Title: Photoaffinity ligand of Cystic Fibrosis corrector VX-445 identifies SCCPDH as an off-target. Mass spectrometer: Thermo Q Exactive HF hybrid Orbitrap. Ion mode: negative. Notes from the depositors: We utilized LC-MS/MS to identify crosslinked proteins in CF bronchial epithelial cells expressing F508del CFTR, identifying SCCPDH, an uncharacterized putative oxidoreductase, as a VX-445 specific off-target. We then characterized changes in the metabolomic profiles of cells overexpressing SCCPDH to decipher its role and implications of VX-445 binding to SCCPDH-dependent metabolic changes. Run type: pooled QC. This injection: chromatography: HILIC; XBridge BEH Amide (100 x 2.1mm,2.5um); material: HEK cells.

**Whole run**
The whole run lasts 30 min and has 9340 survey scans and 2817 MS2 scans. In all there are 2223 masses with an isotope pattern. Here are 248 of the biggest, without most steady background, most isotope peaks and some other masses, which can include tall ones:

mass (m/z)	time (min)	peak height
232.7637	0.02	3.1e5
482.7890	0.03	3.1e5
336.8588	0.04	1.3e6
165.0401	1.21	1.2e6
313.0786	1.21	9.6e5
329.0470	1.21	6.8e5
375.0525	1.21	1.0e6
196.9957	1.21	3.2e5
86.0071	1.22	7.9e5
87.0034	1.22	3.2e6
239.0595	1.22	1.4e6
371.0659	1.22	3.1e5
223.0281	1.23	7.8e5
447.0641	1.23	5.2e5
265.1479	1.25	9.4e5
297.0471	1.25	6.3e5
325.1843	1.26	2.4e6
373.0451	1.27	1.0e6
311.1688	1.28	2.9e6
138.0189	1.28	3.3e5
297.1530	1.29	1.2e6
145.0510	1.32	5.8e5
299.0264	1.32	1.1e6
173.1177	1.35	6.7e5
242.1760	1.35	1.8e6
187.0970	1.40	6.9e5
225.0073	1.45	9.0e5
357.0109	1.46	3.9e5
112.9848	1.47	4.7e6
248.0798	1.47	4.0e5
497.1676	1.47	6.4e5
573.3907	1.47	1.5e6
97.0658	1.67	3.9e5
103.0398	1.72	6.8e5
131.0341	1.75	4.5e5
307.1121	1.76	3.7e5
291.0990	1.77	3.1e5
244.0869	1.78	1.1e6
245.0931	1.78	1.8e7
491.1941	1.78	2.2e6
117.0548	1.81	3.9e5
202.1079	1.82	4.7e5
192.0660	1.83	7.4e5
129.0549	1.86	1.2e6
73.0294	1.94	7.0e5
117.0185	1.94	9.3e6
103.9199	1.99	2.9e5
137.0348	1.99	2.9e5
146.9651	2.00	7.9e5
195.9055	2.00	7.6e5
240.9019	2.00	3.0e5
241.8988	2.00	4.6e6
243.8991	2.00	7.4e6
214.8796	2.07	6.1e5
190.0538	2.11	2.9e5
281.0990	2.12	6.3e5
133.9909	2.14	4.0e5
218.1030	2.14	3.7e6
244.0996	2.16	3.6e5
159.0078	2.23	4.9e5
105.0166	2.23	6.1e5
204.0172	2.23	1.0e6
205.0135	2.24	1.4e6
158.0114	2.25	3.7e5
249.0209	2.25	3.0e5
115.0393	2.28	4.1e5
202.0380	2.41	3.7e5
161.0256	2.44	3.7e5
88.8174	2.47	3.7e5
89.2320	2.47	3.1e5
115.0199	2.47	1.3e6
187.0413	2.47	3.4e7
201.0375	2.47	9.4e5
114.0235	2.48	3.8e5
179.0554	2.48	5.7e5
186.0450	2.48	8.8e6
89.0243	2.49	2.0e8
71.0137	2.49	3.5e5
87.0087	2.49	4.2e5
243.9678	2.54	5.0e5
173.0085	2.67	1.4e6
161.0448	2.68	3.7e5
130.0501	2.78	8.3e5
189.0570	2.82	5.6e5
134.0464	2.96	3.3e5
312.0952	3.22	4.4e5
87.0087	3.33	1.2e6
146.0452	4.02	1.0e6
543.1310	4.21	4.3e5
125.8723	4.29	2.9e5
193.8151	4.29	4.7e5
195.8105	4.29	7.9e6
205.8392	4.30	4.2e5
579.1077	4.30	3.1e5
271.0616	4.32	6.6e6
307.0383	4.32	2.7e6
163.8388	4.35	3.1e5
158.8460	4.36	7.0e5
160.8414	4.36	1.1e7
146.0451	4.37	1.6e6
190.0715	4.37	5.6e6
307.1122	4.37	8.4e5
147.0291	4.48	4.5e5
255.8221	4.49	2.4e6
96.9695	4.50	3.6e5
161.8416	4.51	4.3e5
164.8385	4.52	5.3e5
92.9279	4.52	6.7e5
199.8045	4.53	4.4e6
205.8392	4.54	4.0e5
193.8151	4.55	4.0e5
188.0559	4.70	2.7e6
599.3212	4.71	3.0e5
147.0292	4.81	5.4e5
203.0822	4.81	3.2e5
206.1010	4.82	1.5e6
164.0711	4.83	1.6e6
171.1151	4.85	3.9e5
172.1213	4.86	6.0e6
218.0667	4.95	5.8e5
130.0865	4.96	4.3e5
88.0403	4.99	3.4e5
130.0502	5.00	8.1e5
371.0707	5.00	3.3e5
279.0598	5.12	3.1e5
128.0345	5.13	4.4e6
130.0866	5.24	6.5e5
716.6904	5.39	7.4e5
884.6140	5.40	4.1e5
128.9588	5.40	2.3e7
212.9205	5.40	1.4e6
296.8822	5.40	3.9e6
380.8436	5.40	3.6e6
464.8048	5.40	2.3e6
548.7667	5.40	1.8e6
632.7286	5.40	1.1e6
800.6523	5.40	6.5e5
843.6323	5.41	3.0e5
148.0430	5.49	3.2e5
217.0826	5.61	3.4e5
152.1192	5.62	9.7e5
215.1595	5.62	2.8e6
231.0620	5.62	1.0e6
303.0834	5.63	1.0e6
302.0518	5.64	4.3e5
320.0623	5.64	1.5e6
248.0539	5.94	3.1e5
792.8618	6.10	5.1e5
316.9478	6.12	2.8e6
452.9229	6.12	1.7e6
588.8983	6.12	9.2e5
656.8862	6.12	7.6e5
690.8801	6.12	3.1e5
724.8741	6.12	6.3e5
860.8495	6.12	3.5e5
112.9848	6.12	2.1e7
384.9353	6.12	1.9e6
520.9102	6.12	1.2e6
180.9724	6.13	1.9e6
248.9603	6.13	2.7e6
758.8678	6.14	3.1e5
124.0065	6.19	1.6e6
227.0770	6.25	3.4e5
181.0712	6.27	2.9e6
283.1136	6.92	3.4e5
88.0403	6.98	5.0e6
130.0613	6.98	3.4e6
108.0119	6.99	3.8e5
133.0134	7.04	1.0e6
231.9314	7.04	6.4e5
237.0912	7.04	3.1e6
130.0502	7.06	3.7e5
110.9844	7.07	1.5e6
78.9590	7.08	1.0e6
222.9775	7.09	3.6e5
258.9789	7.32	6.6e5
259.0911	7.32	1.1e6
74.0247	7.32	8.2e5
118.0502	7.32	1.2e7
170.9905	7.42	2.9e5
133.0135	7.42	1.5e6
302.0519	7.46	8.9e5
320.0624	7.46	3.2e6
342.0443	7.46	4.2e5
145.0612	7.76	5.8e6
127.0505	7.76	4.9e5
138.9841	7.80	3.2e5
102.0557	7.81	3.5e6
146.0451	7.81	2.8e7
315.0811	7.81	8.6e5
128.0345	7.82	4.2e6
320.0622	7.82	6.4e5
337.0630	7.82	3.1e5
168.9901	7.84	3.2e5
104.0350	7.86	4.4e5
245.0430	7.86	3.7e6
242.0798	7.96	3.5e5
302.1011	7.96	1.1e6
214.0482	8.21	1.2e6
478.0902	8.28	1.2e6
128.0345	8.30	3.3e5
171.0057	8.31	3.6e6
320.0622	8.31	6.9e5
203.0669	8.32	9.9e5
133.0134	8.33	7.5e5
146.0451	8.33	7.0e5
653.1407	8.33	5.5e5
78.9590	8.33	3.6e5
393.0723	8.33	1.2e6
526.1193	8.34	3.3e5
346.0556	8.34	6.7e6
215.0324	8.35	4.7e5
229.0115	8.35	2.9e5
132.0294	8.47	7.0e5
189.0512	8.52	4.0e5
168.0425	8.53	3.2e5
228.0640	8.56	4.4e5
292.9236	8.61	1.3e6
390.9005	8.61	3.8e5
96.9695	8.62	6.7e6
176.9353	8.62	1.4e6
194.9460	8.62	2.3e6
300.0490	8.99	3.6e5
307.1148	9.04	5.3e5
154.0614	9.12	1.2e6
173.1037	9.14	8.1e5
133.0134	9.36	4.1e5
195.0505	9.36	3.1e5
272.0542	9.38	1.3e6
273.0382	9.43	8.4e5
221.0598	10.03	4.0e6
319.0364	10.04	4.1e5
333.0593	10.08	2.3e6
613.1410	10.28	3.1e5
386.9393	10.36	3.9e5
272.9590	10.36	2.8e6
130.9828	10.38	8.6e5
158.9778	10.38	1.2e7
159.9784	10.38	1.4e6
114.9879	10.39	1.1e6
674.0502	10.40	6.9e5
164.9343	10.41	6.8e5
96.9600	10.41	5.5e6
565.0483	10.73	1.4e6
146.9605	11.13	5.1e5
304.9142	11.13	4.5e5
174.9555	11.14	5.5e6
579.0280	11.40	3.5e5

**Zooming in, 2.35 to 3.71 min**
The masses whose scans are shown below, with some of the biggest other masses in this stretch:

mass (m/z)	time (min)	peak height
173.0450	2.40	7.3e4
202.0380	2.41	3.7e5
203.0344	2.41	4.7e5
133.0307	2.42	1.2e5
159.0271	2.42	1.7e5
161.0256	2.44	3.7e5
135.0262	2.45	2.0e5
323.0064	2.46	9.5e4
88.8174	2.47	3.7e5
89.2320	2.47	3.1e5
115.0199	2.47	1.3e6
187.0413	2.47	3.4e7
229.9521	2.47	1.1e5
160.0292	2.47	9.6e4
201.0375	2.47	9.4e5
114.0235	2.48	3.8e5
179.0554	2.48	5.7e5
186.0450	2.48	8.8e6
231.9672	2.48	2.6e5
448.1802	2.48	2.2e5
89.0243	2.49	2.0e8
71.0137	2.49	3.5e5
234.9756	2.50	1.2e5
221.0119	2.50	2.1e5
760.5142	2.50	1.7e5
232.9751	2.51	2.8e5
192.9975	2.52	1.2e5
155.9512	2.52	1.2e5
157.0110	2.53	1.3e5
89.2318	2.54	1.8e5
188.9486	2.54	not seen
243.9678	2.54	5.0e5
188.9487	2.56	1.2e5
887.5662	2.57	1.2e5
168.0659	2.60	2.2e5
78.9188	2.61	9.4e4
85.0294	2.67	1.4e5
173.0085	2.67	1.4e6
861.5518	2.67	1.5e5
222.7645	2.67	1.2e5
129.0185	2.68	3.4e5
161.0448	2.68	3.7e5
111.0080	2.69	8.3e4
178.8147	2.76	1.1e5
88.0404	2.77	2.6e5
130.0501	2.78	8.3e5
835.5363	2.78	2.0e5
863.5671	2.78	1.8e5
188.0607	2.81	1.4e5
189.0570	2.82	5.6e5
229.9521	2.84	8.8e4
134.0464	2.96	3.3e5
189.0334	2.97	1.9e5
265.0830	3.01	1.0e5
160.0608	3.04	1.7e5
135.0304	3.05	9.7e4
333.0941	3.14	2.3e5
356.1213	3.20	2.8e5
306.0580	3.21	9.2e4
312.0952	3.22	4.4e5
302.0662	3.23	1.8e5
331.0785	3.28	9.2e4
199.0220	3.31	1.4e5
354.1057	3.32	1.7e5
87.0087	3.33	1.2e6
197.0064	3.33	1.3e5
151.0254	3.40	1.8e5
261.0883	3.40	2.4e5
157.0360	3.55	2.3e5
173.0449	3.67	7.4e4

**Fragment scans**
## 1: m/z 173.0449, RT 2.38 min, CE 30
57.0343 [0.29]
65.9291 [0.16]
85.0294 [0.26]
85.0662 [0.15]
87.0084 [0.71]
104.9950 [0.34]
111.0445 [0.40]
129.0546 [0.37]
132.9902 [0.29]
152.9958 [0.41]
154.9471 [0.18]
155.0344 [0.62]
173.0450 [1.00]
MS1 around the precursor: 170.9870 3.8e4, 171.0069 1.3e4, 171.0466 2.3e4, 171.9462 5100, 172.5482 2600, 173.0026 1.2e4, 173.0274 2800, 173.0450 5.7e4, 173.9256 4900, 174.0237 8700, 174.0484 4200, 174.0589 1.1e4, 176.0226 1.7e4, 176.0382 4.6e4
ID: Ion formula C7H9O5-; adduct and structure open.
Annotated peaks:
57.0343 C3H5O-
85.0294 C4H5O2- (C3H4O3 lost)
85.0662 C5H9O- (C2O4 lost)
87.0084 C3H3O3- (C4H6O2 lost)
111.0445 C6H7O2- (CH2O3 lost)
129.0546 C6H9O3- (CO2 lost)
155.0344 C7H7O4- (H2O lost)
173.0450 precursor

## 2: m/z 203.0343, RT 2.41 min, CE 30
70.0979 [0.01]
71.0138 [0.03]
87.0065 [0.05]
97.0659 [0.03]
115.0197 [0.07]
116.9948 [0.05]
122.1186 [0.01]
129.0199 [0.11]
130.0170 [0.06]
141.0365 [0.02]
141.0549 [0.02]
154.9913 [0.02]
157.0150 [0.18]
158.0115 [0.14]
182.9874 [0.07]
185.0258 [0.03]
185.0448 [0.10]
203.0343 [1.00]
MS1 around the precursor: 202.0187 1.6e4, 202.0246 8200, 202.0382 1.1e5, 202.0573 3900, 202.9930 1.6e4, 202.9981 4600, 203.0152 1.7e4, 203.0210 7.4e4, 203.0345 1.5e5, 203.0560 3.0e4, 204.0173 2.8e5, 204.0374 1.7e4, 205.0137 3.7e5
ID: Mass differences fit CH3NO to 158.0115.

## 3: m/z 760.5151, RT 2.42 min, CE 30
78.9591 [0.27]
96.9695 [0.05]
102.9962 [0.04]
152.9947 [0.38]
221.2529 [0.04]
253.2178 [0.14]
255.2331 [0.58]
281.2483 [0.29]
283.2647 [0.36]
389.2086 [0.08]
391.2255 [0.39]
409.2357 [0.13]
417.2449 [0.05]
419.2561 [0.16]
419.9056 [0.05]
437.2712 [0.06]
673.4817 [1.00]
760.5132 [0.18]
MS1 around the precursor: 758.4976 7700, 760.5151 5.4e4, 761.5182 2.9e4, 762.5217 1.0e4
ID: Level 3: PS 34:1 | C40H76NO10P | [M-H]-.
Annotated peaks:
78.9591 O3P-
96.9695 H2O4P-
152.9947 C3H6O5P-
253.2178 C16H29O2-
255.2331 C16H31O2-
281.2483 C18H33O2-
283.2647 C18H35O2-
419.2561 C21H40O6P-
760.5132 precursor

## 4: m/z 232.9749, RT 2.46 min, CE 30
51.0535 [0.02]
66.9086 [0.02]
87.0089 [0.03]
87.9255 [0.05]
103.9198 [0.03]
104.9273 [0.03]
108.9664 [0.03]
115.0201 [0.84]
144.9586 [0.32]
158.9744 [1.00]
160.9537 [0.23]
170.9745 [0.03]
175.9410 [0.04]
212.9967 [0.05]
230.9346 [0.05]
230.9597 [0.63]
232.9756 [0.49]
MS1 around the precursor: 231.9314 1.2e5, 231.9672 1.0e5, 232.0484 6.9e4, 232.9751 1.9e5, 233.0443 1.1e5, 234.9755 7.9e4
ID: Likely inorganic or metal-containing ion.

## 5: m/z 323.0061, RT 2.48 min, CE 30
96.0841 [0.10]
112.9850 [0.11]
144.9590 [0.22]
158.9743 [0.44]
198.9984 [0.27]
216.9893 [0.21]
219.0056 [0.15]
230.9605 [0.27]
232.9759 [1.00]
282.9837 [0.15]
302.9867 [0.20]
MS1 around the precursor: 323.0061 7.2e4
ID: Likely inorganic or metal-containing ion.

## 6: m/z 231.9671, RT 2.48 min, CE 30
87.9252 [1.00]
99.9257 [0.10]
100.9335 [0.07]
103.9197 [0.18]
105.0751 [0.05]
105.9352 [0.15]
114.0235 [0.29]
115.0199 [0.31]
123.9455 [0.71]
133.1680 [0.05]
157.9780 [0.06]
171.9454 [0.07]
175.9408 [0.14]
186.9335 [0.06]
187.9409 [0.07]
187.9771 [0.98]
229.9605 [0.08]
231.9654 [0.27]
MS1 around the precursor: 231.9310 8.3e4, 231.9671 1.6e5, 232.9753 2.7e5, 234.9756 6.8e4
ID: Likely inorganic or metal-containing ion.

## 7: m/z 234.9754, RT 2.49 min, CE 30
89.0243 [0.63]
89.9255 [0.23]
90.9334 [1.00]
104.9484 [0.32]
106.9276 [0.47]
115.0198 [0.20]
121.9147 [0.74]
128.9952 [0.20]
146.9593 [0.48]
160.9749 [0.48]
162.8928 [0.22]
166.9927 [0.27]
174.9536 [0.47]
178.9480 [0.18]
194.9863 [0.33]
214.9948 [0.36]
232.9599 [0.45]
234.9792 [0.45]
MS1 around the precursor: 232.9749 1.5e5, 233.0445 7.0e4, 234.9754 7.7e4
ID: Likely inorganic or metal-containing ion.

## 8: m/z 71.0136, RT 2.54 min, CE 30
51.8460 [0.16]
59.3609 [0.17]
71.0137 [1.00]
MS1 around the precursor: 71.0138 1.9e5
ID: Ion formula C3H3O2-; adduct and structure open. This ion alone may not settle the call.

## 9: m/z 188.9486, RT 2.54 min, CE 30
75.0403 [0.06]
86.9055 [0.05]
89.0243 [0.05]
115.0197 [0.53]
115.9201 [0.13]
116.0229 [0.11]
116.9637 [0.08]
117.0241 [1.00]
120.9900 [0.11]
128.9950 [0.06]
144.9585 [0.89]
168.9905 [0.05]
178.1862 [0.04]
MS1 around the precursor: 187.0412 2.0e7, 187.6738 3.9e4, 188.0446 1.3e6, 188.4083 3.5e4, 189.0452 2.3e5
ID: Reads as iron adduct ion (FeC4H5O5-).

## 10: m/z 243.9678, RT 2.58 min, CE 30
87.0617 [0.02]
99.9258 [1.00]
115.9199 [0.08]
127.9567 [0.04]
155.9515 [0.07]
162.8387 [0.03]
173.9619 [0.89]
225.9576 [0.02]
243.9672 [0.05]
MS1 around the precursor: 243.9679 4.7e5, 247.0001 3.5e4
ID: Likely inorganic or metal-containing ion.

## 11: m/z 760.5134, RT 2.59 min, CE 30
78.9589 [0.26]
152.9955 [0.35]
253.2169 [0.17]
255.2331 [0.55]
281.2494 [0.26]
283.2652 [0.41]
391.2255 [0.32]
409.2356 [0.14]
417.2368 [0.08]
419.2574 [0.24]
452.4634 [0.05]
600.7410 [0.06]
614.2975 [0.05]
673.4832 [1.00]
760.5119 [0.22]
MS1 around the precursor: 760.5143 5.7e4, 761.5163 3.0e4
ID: [M-H]- of PS 34:1, C40H76NO10P (rule-based lipid annotation).
Annotated peaks:
78.9589 O3P-
152.9955 C3H6O5P-
253.2169 C16H29O2-
255.2331 C16H31O2-
281.2494 C18H33O2-
283.2652 C18H35O2-
419.2574 C21H40O6P-
760.5119 precursor

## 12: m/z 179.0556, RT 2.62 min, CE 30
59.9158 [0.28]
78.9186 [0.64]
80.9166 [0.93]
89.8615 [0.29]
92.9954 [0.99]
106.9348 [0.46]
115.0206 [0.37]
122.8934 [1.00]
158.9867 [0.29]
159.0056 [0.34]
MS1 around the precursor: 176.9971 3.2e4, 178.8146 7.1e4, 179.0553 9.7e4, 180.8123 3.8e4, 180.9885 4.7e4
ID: Ion formula C6H11O6-; adduct and structure open. This ion alone may not settle the call.

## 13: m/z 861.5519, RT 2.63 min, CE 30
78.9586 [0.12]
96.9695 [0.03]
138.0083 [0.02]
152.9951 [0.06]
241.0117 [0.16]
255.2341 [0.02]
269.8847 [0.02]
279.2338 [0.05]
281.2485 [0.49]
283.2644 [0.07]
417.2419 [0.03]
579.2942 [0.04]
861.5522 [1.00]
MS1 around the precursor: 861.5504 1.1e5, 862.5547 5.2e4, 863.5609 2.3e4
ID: Level 3: PI 18:1_18:1 | C45H83O13P | [M-H]-.
Annotated peaks:
78.9586 O3P-
96.9695 H2O4P-
152.9951 C3H6O5P-
279.2338 C18H31O2-
281.2485 C18H33O2-
283.2644 C18H35O2-
579.2942 C27H48O11P-
861.5522 precursor

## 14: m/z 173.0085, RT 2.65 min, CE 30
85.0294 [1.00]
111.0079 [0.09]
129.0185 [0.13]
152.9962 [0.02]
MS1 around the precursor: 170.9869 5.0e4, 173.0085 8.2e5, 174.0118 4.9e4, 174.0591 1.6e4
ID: Likely Aconitic acid, O=C(O)C=C(CC(=O)O)C(=O)O (C6H6O6, [M-H]-). Likely class: Carboxylic acids and derivatives.
Annotated peaks:
85.0294 C4H5O2- (C2O4 lost)
111.0079 C5H3O3- (CH2O3 lost)
129.0185 C5H5O4- (CO2 lost)
Possible structures for C6H6O6 [M-H]- (probability):
Aconitic acid, O=C(O)C=C(CC(=O)O)C(=O)O 0.88
none of these 0.12

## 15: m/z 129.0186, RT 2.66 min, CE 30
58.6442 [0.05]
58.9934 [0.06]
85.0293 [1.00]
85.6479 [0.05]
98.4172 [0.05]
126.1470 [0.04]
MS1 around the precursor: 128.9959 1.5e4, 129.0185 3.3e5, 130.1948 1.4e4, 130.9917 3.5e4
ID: Appears at about the same time as scan 14, whose fragments include this mass, so it may be a piece broken off in the ion source. Without that clue: C5H5O4-; most likely C5H6O4 as [M-H]-. No structure assigned.
Annotated peaks:
85.0293 C4H5O2- (CO2 lost)

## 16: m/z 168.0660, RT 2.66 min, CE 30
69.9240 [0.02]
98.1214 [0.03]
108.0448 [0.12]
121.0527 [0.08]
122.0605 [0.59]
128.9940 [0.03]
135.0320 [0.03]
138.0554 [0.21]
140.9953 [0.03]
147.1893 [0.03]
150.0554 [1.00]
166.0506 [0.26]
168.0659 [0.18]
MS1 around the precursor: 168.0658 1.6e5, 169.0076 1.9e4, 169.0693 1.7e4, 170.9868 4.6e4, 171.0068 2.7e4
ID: Level 2: pyridoxine | C8H11NO3 | [M-H]- | C(O)c1cnc(C)c(O)c1CO. Compound class: Organoheterocyclic compounds / Pyridines and derivatives.
Annotated peaks:
108.0448 C6H6NO- (C2H4O2 lost)
122.0605 C7H8NO- (CH2O2 lost)
138.0554 C7H8NO2- (CH2O lost)
150.0554 C8H8NO2- (H2O lost)
168.0659 precursor

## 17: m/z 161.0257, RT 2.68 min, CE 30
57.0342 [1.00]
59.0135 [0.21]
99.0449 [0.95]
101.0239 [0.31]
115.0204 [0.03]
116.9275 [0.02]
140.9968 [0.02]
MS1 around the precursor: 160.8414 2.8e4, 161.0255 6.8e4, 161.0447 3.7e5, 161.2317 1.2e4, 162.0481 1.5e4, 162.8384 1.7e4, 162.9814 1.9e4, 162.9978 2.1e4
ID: No annotation. The spectrum may be mixed.

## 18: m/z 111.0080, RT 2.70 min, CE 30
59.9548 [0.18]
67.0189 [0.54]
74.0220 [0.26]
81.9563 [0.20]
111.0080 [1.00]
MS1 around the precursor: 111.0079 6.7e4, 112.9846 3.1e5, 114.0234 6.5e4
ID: C5H3O3-; most likely C5H4O3 as [M-H]-. No structure assigned.

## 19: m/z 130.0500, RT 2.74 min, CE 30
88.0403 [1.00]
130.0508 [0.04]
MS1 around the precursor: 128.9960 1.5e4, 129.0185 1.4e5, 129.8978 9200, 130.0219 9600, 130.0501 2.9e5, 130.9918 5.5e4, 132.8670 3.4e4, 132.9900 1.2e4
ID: Ion formula C5H8NO3-; adduct and structure open. This scan alone may not settle the call.
Annotated peaks:
88.0403 C3H6NO2- (C2H2O lost)
130.0508 precursor

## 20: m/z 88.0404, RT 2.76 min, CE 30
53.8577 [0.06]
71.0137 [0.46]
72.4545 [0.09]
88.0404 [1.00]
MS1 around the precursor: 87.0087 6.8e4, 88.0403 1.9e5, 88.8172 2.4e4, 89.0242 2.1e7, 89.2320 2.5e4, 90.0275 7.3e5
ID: Elutes with scan 19, whose fragments include this mass, so it may be a piece broken off in the ion source. Without that clue: C3H6NO2-; most likely C3H7NO2 as [M-H]-. No structure assigned. This scan alone may not settle the call.
Annotated peaks:
71.0137 C3H3O2- (NH3 lost)
88.0404 precursor
Possible structures for C3H7NO2 [M-H]- (probability):
Lactamide, CC(O)C(N)=O 0.29
Alanine, CC(N)C(=O)O 0.10
2-amino-3-methyloxiran-2-ol, CC1OC1(N)O 0.04
none of these 0.57

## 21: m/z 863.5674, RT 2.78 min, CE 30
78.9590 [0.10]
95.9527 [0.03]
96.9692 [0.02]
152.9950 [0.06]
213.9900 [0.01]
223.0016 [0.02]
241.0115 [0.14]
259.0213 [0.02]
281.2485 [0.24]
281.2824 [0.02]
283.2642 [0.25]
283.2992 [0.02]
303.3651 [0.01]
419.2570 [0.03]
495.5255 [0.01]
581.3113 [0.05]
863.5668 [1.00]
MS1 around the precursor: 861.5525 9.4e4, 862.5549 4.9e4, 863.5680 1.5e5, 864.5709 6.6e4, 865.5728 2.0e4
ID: [M-H]- of PI 18:0_18:1, C45H85O13P (rule-based lipid annotation).
Annotated peaks:
78.9590 O3P-
96.9692 H2O4P-
152.9950 C3H6O5P-
259.0213 C6H12O9P-
281.2485 C18H33O2-
281.2824 C19H37O-
283.2642 C18H35O2-
283.2992 C19H39O-
863.5668 precursor

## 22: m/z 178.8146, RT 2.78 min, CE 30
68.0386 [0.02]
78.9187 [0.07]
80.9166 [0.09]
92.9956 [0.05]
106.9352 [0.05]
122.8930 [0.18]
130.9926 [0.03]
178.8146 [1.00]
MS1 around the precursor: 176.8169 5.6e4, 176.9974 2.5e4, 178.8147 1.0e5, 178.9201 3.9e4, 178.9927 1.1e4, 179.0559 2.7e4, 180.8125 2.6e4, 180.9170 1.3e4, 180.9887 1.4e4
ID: Likely inorganic or metal-containing ion.

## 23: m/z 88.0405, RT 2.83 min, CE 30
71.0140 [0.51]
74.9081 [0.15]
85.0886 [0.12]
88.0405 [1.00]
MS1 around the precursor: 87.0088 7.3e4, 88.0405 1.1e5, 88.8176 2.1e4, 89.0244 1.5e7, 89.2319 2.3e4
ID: Appears at about the same time as scan 19, whose fragments include this mass, so it may be a piece formed before the scan. From this scan alone: C3H6NO2-; most likely C3H7NO2 as [M-H]-. No structure assigned.
Annotated peaks:
71.0140 C3H3O2- (NH3 lost)
88.0405 precursor
Possible structures for C3H7NO2 [M-H]- (probability):
Lactamide, CC(O)C(N)=O 0.32
Alanine, CC(N)C(=O)O 0.11
2-amino-3-methyloxiran-2-ol, CC1OC1(N)O 0.04
none of these 0.53

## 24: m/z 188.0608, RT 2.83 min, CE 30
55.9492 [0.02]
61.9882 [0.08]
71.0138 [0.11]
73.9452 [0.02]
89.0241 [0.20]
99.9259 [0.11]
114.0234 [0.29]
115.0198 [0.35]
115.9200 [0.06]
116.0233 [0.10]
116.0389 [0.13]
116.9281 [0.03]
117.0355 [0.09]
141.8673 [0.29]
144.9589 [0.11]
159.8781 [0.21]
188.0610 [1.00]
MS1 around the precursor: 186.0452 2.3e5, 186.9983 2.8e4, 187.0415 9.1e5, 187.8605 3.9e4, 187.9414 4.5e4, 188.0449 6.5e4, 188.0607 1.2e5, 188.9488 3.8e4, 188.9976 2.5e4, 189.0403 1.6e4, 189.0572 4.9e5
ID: No confident match or formula. The spectrum may be mixed.

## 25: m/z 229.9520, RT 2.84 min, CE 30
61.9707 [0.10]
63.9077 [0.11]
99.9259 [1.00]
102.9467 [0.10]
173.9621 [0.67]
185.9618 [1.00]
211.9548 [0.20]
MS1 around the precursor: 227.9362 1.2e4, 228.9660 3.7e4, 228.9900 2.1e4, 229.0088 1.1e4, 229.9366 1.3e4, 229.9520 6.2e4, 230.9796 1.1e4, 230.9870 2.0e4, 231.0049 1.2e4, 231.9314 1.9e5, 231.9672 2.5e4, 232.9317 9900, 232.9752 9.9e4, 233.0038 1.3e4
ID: Likely inorganic or metal-containing ion.

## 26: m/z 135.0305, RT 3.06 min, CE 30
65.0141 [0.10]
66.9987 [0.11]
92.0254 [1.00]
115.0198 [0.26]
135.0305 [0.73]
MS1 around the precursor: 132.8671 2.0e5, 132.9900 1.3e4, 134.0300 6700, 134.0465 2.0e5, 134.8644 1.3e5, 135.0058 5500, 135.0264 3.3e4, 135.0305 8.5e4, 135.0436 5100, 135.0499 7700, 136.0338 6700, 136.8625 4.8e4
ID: Ion formula C5H3N4O-; adduct and structure open.
Annotated peaks:
65.0141 C3HN2- (C2H2N2O lost)
92.0254 C4H2N3- (HNCO lost)
135.0305 precursor

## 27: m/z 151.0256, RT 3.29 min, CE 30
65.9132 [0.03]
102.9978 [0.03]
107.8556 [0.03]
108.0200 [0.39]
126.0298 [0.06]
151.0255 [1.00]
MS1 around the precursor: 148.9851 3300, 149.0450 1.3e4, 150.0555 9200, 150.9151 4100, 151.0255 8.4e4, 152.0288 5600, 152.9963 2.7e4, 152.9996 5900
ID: C5H3N4O2-; most likely C5H4N4O2 as [M-H]-. No structure assigned.
Annotated peaks:
108.0200 C4H2N3O- (HNCO lost)
151.0255 precursor
Possible structures for C5H4N4O2 [M-H]- (probability):
Oxypurinol, O=c1nc2[nH][nH]cc-2c(=O)[nH]1 0.38
none of these 0.62

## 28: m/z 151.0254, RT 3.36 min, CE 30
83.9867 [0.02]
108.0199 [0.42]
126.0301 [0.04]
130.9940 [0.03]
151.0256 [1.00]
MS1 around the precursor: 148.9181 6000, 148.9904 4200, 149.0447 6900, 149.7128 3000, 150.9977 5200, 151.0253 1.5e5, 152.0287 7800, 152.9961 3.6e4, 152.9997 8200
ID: C5H3N4O2-; most likely C5H4N4O2 as [M-H]-. No structure assigned.
Annotated peaks:
108.0199 C4H2N3O- (HNCO lost)
151.0256 precursor
Possible structures for C5H4N4O2 [M-H]- (probability):
Oxypurinol, O=c1nc2[nH][nH]cc-2c(=O)[nH]1 0.18
none of these 0.82

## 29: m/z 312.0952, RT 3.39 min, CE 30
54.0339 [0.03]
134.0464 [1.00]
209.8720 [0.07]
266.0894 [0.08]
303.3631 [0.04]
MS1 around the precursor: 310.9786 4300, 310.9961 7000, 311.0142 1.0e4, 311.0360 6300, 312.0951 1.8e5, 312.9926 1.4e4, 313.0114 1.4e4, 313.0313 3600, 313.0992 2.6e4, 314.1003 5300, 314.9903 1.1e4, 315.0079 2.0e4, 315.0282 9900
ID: Ion formula C11H14N5O6-; adduct and structure open.
Annotated peaks:
266.0894 C10H12N5O4- (CH2O2 lost)

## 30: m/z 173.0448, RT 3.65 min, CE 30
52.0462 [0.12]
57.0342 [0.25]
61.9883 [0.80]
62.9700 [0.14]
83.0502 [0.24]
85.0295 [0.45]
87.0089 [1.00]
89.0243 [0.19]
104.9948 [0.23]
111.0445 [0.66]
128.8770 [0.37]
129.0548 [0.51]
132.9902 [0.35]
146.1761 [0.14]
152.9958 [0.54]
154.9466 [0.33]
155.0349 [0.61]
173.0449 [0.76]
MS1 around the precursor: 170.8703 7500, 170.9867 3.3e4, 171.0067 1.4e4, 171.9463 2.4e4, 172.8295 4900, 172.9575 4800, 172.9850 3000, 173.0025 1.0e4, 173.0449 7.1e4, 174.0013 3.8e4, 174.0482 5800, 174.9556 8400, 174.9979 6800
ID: Ion formula C7H9O5-; adduct and structure open.
Annotated peaks:
57.0342 C3H5O-
83.0502 C5H7O- (C2H2O4 lost)
85.0295 C4H5O2- (C3H4O3 lost)
87.0089 C3H3O3- (C4H6O2 lost)
89.0243 C3H5O3- (C4H4O2 lost)
111.0445 C6H7O2- (CH2O3 lost)
129.0548 C6H9O3- (CO2 lost)
155.0349 C7H7O4- (H2O lost)
173.0449 precursor

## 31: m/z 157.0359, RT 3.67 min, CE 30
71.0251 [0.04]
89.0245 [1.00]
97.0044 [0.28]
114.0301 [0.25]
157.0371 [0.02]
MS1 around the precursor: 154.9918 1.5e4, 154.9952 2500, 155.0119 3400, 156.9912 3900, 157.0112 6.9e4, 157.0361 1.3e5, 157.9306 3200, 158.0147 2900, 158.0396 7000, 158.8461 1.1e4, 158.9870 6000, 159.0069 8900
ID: [M-H]- of C4H6N4O3; a weak lead is Allantoin, NC(=O)NC1N=C(O)N=C1O or something close to it.
Annotated peaks:
97.0044 C3HN2O2- (CH4N2O lost)
114.0301 C3H4N3O2- (HNCO lost)
157.0371 precursor
Possible structures for C4H6N4O3 [M-H]- (probability):
Allantoin, NC(=O)NC1N=C(O)N=C1O 0.49
none of these 0.51

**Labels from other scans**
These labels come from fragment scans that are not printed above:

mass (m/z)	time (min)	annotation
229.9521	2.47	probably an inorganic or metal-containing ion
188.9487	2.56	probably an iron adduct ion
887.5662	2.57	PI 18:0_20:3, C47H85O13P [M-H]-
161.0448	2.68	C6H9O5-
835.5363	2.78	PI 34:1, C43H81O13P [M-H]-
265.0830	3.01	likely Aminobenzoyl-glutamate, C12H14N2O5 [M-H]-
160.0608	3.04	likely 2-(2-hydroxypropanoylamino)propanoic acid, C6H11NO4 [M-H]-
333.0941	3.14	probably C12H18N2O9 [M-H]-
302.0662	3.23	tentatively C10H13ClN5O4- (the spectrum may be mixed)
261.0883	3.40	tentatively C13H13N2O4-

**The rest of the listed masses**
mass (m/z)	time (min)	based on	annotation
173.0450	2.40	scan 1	C7H9O5-
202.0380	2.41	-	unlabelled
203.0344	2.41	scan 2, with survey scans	probably an isotope peak of 201.0375
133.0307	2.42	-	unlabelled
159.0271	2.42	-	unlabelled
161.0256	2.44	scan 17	unlabelled
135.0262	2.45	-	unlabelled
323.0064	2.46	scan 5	probably an inorganic or metal-containing ion
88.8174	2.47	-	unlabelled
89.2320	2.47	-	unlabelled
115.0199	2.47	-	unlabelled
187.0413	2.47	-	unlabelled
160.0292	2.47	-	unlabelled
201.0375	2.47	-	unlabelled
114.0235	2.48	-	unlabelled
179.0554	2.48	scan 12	probably C6H11O6-
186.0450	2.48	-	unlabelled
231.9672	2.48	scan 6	probably an inorganic or metal-containing ion
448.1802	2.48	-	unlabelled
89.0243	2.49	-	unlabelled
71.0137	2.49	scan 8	probably C3H3O2-
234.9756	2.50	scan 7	probably an inorganic or metal-containing ion
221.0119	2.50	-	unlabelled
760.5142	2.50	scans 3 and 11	PS 34:1, C40H76NO10P [M-H]-
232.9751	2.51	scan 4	probably an inorganic or metal-containing ion
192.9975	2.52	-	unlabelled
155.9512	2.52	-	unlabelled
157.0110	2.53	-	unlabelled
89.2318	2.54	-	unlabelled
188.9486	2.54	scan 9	probably an iron adduct ion (not in the survey scan, so doubtful)
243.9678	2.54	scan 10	probably an inorganic or metal-containing ion
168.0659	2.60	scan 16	putatively pyridoxine, C8H11NO3 [M-H]-
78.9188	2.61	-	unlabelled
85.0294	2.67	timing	probably an in-source fragment of the molecule that gives 173.0085 (likely Aconitic acid)
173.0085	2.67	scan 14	likely Aconitic acid, C6H6O6 [M-H]-
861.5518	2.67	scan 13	PI 18:1_18:1, C45H83O13P [M-H]-
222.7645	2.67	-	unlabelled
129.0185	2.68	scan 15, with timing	C5H5O4-, probably an in-source fragment of the molecule that gives 173.0085 (likely Aconitic acid)
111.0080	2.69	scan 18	probably C5H4O3 [M-H]-
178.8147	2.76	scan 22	probably an inorganic or metal-containing ion
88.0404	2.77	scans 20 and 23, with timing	C3H6NO2-, probably an in-source fragment of the molecule that gives 130.0501 (C5H8NO3-)
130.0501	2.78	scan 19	probably C5H8NO3-
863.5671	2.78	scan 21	PI 18:0_18:1, C45H85O13P [M-H]-
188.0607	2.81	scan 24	unlabelled
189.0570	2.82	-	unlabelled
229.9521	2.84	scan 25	probably an inorganic or metal-containing ion
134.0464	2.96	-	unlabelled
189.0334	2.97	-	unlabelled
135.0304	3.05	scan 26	C5H3N4O-
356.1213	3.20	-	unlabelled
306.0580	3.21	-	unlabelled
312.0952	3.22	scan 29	C11H14N5O6-
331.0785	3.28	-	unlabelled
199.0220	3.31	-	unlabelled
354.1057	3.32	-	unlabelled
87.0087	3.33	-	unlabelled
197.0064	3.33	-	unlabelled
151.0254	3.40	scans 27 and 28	probably C5H4N4O2 [M-H]-
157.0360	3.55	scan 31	tentatively Allantoin or an isomer, C4H6N4O3 [M-H]-
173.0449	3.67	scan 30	C7H9O5-

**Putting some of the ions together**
- At 2.67 min, 3 masses probably come from one molecule, likely Aconitic acid (C6H6O6): 173.0085 [M-H]-, 85.0294 fragment and 129.0185 fragment.